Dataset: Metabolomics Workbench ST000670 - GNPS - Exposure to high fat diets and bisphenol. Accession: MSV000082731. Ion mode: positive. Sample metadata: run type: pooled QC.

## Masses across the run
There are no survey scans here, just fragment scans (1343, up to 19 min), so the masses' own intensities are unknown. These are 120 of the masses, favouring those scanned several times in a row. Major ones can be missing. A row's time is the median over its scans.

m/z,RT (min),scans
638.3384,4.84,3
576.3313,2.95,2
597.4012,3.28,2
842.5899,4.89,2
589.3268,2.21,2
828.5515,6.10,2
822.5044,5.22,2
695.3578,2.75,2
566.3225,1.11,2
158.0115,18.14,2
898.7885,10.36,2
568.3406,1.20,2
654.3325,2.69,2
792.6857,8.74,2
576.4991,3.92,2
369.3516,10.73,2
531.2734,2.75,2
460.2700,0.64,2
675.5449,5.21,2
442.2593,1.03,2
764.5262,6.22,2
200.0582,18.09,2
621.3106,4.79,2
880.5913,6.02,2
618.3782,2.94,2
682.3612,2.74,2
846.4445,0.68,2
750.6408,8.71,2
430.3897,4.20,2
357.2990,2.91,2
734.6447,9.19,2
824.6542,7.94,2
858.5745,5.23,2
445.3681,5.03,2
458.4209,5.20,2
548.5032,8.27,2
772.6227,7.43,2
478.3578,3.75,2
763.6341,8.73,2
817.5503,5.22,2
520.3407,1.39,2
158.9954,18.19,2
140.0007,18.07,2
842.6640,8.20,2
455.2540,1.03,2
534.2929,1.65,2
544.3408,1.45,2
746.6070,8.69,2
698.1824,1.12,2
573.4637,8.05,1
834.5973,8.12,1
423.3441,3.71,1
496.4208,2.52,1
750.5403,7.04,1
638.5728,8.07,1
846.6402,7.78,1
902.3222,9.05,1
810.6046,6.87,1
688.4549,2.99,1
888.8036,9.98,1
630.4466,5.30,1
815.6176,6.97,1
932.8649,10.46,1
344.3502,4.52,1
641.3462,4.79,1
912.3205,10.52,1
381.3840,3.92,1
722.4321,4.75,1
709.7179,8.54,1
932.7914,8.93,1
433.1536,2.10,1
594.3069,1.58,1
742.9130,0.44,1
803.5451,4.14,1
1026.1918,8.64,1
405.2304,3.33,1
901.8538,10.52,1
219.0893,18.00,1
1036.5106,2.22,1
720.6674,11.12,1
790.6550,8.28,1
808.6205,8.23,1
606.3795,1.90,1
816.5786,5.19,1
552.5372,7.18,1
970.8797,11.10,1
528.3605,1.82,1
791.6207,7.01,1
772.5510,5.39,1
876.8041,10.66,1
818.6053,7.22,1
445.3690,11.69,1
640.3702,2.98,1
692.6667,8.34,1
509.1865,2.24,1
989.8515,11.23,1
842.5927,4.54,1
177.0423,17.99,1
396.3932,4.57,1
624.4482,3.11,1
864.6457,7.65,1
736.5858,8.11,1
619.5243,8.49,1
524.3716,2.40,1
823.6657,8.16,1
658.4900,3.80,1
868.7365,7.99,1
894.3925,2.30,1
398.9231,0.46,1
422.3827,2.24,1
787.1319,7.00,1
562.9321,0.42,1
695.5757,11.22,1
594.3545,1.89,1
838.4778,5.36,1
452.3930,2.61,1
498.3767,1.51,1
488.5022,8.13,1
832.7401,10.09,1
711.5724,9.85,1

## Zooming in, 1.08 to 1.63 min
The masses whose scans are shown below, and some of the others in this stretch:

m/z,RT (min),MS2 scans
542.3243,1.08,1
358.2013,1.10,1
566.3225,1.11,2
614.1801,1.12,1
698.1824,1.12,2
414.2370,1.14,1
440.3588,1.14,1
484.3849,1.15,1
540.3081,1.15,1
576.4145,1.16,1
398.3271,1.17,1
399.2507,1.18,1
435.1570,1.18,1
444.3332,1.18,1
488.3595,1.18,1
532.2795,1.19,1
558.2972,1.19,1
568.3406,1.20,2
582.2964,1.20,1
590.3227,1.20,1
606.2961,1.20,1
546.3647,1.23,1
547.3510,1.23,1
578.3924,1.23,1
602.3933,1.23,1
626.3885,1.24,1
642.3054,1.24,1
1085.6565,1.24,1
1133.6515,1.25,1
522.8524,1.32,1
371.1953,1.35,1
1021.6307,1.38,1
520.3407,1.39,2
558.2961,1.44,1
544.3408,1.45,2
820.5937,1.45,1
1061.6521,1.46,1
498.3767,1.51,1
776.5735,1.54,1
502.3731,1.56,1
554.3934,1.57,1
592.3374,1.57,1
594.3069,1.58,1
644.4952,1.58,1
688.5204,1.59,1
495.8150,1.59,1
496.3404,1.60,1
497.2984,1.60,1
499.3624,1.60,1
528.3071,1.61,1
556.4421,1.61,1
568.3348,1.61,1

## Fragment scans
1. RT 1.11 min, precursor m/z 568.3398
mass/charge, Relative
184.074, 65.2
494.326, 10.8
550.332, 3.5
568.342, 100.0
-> Likely the lipid LPC 22:6 (C30H50NO7P, [M+H]+).
Fragment ions:
- 568.342 = C30H51NO7P+ (precursor)
- 550.332 = C30H49NO6P+ (H2O lost)
- 184.074 = C5H15NO4P+

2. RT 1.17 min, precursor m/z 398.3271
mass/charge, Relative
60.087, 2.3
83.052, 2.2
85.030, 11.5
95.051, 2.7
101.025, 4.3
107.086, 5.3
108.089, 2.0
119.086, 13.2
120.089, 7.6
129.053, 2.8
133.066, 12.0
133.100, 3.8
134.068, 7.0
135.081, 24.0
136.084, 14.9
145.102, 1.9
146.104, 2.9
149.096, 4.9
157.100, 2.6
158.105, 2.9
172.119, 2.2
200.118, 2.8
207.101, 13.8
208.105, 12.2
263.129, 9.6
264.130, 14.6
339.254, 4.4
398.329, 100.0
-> Best ion formula, uncertain: C23H44NO4+.
Fragment ions:
- 398.329 = C23H44NO4+ (precursor)
- 339.254 = C20H35O4+ (C3H9N lost)
- 207.101 = C12H15O3+
- 157.100 = C12H13+
- 149.096 = C10H13O+
- 145.102 = C11H13+
- 135.081 = C9H11O+
- 133.100 = C10H13+
- 133.066 = C9H9O+
- 129.053 = C6H9O3+
- 119.086 = C9H11+
- 107.086 = C8H11+
- 85.030 = C4H5O2+

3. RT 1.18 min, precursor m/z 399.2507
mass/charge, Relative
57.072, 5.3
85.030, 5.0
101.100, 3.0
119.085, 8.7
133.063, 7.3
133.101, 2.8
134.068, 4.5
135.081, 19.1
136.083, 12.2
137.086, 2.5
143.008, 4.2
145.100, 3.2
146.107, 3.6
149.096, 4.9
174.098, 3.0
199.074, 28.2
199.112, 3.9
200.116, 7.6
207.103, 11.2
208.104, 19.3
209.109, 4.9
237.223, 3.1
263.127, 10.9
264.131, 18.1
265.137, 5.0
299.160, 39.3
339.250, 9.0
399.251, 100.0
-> Likely Tri(butoxyethyl)phosphate, CCCCOCCOP(=O)(OCCOCCCC)OCCOCCCC or a close isomer (C18H39O7P, [M+H]+).

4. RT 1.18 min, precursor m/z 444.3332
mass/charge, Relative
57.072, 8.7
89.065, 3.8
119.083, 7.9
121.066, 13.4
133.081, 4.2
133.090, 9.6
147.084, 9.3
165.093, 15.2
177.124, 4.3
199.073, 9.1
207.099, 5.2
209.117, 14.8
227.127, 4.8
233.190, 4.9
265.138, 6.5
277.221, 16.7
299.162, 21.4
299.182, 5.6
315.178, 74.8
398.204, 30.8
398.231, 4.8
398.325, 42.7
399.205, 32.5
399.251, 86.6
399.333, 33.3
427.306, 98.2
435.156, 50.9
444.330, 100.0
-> Composition C24H46NO6+; not identified further. Likely class: Benzene and substituted derivatives. This scan alone may not settle the call.
Fragment ions:
- 444.330 = C24H46NO6+ (precursor)
- 427.306 = C24H43O6+ (NH3 lost)
- 398.325 = C23H44NO4+ (CH2O2 lost)
- 315.178 = C16H27O6+
- 233.190 = C16H25O+
- 227.127 = C12H19O4+
- 209.117 = C12H17O3+
- 121.066 = C8H9O+

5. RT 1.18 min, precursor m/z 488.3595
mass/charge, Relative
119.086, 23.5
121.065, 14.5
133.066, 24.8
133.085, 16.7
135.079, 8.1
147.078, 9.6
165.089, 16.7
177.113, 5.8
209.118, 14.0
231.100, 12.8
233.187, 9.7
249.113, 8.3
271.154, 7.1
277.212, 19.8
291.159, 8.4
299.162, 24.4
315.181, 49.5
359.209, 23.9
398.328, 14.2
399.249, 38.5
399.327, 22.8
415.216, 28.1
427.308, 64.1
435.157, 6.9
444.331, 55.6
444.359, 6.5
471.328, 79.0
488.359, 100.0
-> Composition C26H50NO7+; not identified further. This scan alone may not settle the call.
Fragment ions:
- 488.359 = C26H50NO7+ (precursor)
- 471.328 = C26H47O7+ (NH3 lost)
- 444.331 = C24H46NO6+ (C2H4O lost)
- 427.308 = C24H43O6+ (C2H7NO lost)
- 398.328 = C23H44NO4+ (C3H6O3 lost)
- 359.209 = C18H31O7+
- 315.181 = C16H27O6+
- 271.154 = C14H23O5+
- 249.113 = C14H17O4+
- 231.100 = C14H15O3+
- 209.118 = C12H17O3+
- 135.079 = C9H11O+
- 133.066 = C9H9O+
- 121.065 = C8H9O+
- 119.086 = C9H11+

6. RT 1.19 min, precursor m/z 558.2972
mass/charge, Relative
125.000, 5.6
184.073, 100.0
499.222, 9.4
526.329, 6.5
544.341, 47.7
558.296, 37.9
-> Tentatively the lipid LPC 18:2 (C26H50NO7P, [M+K]+).
Fragment ions:
- 558.296 = C26H50KNO7P+ (precursor)
- 499.222 = C23H41KO7P+ (C3H9N lost)

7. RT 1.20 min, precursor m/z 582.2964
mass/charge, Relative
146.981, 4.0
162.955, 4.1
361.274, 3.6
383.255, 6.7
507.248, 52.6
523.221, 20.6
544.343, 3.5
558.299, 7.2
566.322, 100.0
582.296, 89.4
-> Best ion formula, uncertain: C28H50KNO7P+. This ion alone may not settle the call.

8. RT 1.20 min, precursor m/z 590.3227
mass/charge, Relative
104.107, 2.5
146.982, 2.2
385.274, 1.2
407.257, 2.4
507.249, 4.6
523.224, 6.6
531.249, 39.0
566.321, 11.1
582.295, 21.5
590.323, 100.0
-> Elutes with scan 1, and the two masses fit one molecule, C30H50NO7P, as [M+H]+ there and [M+Na]+ here. Tentatively the lipid LPC 22:6 (C30H50NO7P, [M+Na]+).
Fragment ions:
- 590.323 = C30H50NNaO7P+ (precursor)
- 531.249 = C27H41NaO7P+ (C3H9N lost)
- 146.982 = C2H5NaO4P+
- 104.107 = C5H14NO+

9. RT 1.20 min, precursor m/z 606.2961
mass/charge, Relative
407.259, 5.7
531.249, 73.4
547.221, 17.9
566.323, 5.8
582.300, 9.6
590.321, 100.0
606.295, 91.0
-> Comes out with scan 1, and the two masses fit one molecule, C30H50NO7P, as [M+H]+ there and [M+K]+ here. That would make the ion C30H50KNO7P+.

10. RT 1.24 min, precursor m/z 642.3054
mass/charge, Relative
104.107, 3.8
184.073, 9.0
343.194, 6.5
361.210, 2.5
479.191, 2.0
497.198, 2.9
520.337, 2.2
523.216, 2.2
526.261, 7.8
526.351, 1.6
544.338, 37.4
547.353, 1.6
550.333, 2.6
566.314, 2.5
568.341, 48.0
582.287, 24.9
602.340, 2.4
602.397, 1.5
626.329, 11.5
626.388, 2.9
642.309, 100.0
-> Precursor loses C2H4O2 to 582.287. Fragments with one fitting formula: 104.107 C5H14NO+. No formula scored well. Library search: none.

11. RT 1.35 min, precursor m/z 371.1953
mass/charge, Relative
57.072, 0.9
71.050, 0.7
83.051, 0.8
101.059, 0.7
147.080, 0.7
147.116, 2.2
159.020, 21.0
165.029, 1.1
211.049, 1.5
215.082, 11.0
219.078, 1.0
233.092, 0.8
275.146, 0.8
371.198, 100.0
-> Likely metal adduct ion.

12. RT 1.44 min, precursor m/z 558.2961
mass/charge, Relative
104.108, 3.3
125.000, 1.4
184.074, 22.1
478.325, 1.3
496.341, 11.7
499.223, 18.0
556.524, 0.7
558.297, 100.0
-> Tentatively the lipid LPC 18:2 (C26H50NO7P, [M+K]+). This ion alone may not settle the call.
Fragment ions:
- 558.297 = C26H50KNO7P+ (precursor)
- 499.223 = C23H41KO7P+ (C3H9N lost)
- 104.108 = C5H14NO+

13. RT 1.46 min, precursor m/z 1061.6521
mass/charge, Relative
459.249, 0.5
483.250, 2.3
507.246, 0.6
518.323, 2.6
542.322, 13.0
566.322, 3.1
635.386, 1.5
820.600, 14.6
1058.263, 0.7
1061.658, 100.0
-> Appears at about the same time as scan 12, and the two masses fit one molecule, C26H50NO7P, as [M+K]+ there and [2M+Na]+ here. Tentatively the lipid LPC 18:2 (C26H50NO7P, [2M+Na]+). This ion alone may not settle the call.

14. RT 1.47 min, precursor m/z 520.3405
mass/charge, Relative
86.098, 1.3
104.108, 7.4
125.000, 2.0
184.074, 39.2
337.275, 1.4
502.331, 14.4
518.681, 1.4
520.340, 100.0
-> Elutes with scan 12, and the two masses fit one molecule, C26H50NO7P, as [M+K]+ there and [M+H]+ here. Fragments are those of a lysophosphatidylcholine. Mass fits LPC 18:2, C26H50NO7P, as [M+H]+. Double-bond position and branching are not determined.
Fragment ions:
- 520.340 = C26H51NO7P+ (precursor)
- 502.331 = C26H49NO6P+ (H2O lost)
- 184.074 = C5H15NO4P+
- 125.000 = C2H6O4P+
- 104.108 = C5H14NO+

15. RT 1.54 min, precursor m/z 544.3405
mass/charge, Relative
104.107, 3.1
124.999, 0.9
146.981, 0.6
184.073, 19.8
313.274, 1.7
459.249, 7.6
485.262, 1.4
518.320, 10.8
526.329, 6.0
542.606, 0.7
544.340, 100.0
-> Likely formula C28H50NO7P ([M+H]+, ion C28H51NO7P+). Likely class: Glycerophospholipids.
Fragment ions:
- 544.340 = C28H51NO7P+ (precursor)
- 526.329 = C28H49NO6P+ (H2O lost)
- 518.320 = C26H49NO7P+ (C2H2 lost)
- 459.249 = C23H40O7P+ (C5H11N lost)
- 313.274 = C19H37O3+
- 184.073 = C5H15NO4P+
- 124.999 = C2H6O4P+
- 104.107 = C5H14NO+

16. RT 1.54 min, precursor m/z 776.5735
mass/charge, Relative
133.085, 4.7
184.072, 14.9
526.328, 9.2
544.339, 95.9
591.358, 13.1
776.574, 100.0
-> Best ion formula, uncertain: C38H82NO14+. This scan alone may not settle the call.

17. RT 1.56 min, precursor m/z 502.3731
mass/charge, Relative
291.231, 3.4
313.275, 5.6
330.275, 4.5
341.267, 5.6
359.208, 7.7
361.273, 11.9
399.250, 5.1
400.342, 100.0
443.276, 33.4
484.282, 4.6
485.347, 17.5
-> Best ion formula, uncertain: C27H52NO7+. This scan alone may not settle the call.
Fragment ions:
- 485.347 = C27H49O7+ (NH3 lost)
- 400.342 = C23H46NO4+
- 359.208 = C18H31O7+
- 341.267 = C20H37O4+
- 313.275 = C19H37O3+

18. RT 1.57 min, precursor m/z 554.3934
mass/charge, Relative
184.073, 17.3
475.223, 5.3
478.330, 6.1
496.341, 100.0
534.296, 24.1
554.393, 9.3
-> Best ion formula, uncertain: C26H57N3O7P+. This scan alone may not settle the call.
Fragment ions:
- 554.393 = C26H57N3O7P+ (precursor)
- 496.341 = C24H51NO7P+ (C2H6N2 lost)
- 478.330 = C24H49NO6P+ (C2H8N2O lost)

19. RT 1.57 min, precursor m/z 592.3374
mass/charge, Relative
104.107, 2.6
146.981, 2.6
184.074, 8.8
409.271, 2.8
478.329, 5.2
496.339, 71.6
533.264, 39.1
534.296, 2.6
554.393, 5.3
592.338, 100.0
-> Likely formula C30H52NO7P ([M+Na]+, ion C30H52NNaO7P+). Likely class: Glycerophospholipids.
Fragment ions:
- 592.338 = C30H52NNaO7P+ (precursor)
- 533.264 = C27H43NaO7P+ (C3H9N lost)

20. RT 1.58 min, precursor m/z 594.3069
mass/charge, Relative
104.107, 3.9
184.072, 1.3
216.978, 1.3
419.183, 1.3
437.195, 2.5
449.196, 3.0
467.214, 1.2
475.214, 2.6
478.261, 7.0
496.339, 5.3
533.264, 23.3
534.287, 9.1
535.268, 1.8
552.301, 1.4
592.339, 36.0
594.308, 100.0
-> Precursor loses C2H4O2 to 534.287. Fragments with one fitting formula: 104.107 C5H14NO+. No formula scored well. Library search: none.

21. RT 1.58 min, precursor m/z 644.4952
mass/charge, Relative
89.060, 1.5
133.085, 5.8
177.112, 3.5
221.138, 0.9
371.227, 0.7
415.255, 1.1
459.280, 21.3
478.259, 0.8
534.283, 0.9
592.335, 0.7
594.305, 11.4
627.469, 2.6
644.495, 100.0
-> Likely formula C32H66O11 ([M+NH4]+, ion C32H70NO11+). Likely class: Organooxygen compounds.
Ranked candidates for C32H66O11 [M+NH4]+:
- 0.27 CCCCCCCCCCCCOCCOCCOCCOCCOCCOCCOCCOCCOCCOCCO
- 0.04 CCCCCCCCCCC(C)OCCOCCOCCOCCOCCOCCOCCOCCOCCOCCO (in silico)
- 0.69 none of these
Fragment ions:
- 644.495 = C32H70NO11+ (precursor)
- 627.469 = C32H67O11+ (NH3 lost)
- 459.280 = C20H43O11+
- 415.255 = C18H39O10+
- 221.138 = C10H21O5+
- 177.112 = C8H17O4+
- 133.085 = C6H13O3+
- 89.060 = C4H9O2+

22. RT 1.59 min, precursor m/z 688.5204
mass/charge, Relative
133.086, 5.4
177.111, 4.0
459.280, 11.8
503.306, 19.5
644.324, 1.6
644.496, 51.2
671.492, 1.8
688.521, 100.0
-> Best ion formula, uncertain: C34H74NO12+. This scan alone may not settle the call.

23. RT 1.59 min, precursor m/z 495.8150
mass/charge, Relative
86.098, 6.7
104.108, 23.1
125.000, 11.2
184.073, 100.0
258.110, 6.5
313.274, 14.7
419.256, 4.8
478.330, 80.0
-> Fragments with one fitting formula: 104.108 C5H14NO+, 86.098 C5H12N+. Commonly read as 104.108 (choline), though other structures fit. No formula scored well. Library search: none.

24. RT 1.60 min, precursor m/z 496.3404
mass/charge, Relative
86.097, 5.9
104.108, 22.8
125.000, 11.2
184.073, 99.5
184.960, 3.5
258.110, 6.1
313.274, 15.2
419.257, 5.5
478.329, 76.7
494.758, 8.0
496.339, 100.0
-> Lipid: LPC 16:0 (C24H50NO7P, [M+H]+).
Fragment ions:
- 496.339 = C24H51NO7P+ (precursor)
- 478.329 = C24H49NO6P+ (H2O lost)
- 419.257 = C21H40O6P+
- 313.274 = C19H37O3+
- 258.110 = C8H21NO6P+
- 184.073 = C5H15NO4P+
- 125.000 = C2H6O4P+
- 104.108 = C5H14NO+
- 86.097 = C5H12N+

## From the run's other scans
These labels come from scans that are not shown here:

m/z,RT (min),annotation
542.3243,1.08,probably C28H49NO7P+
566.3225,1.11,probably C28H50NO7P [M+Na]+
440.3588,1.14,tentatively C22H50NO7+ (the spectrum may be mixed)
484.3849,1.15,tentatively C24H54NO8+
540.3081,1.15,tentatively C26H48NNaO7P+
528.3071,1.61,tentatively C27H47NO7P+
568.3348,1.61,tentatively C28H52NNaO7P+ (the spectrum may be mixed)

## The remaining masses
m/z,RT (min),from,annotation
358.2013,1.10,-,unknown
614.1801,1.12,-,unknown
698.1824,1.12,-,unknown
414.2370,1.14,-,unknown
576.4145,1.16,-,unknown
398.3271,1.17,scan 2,tentatively C23H44NO4+
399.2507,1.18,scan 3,"likely Tri(butoxyethyl)phosphate or an isomer, C18H39O7P [M+H]+, usually a lab contaminant"
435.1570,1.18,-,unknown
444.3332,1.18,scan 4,probably C24H46NO6+
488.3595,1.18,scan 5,probably C26H50NO7+
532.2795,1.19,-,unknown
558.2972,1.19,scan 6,"tentatively LPC 18:2, C26H50NO7P [M+K]+"
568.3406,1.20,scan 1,"likely LPC 22:6, C30H50NO7P [M+H]+"
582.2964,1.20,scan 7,tentatively C28H50KNO7P+
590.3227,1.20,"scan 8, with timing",probably [M+Na]+ of the molecule that gives 568.3406 (likely LPC 22:6)
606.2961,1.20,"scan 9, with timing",probably [M+K]+ of the molecule that gives 568.3406 (likely LPC 22:6)
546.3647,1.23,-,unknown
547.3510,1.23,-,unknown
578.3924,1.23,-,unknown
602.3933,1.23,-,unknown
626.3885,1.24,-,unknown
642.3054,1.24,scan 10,unknown
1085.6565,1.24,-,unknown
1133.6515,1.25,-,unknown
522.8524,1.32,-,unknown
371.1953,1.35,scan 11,probably a metal adduct ion
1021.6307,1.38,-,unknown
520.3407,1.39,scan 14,"LPC 18:2, C26H50NO7P [M+H]+"
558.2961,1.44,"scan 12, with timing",probably [M+K]+ of the molecule that gives 520.3407 (LPC 18:2)
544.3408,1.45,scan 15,probably C28H50NO7P [M+H]+
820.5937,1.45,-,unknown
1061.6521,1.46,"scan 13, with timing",probably [2M+Na]+ of the molecule that gives 520.3407 (LPC 18:2)
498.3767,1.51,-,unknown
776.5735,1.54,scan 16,tentatively C38H82NO14+
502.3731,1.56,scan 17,tentatively C27H52NO7+
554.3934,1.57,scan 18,tentatively C26H57N3O7P+
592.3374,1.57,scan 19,probably C30H52NO7P [M+Na]+
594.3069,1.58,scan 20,unknown
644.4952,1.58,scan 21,probably C32H66O11 [M+NH4]+
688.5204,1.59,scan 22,tentatively C34H74NO12+
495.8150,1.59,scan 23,unknown
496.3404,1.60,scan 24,"LPC 16:0, C24H50NO7P [M+H]+"
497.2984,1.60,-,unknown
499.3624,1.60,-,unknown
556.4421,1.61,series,"likely an ethoxylated polymer, in a series with steps of C2H4O"

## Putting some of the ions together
- At 1.20 min, 3 masses probably come from one molecule, likely LPC 22:6 (C30H50NO7P): 568.3406 [M+H]+, 590.3227 [M+Na]+ and 606.2961 [M+K]+.
- At 1.39 min, 3 masses probably come from one molecule, LPC 18:2 (C26H50NO7P): 520.3407 [M+H]+, 558.2961 [M+K]+ and 1061.6521 [2M+Na]+.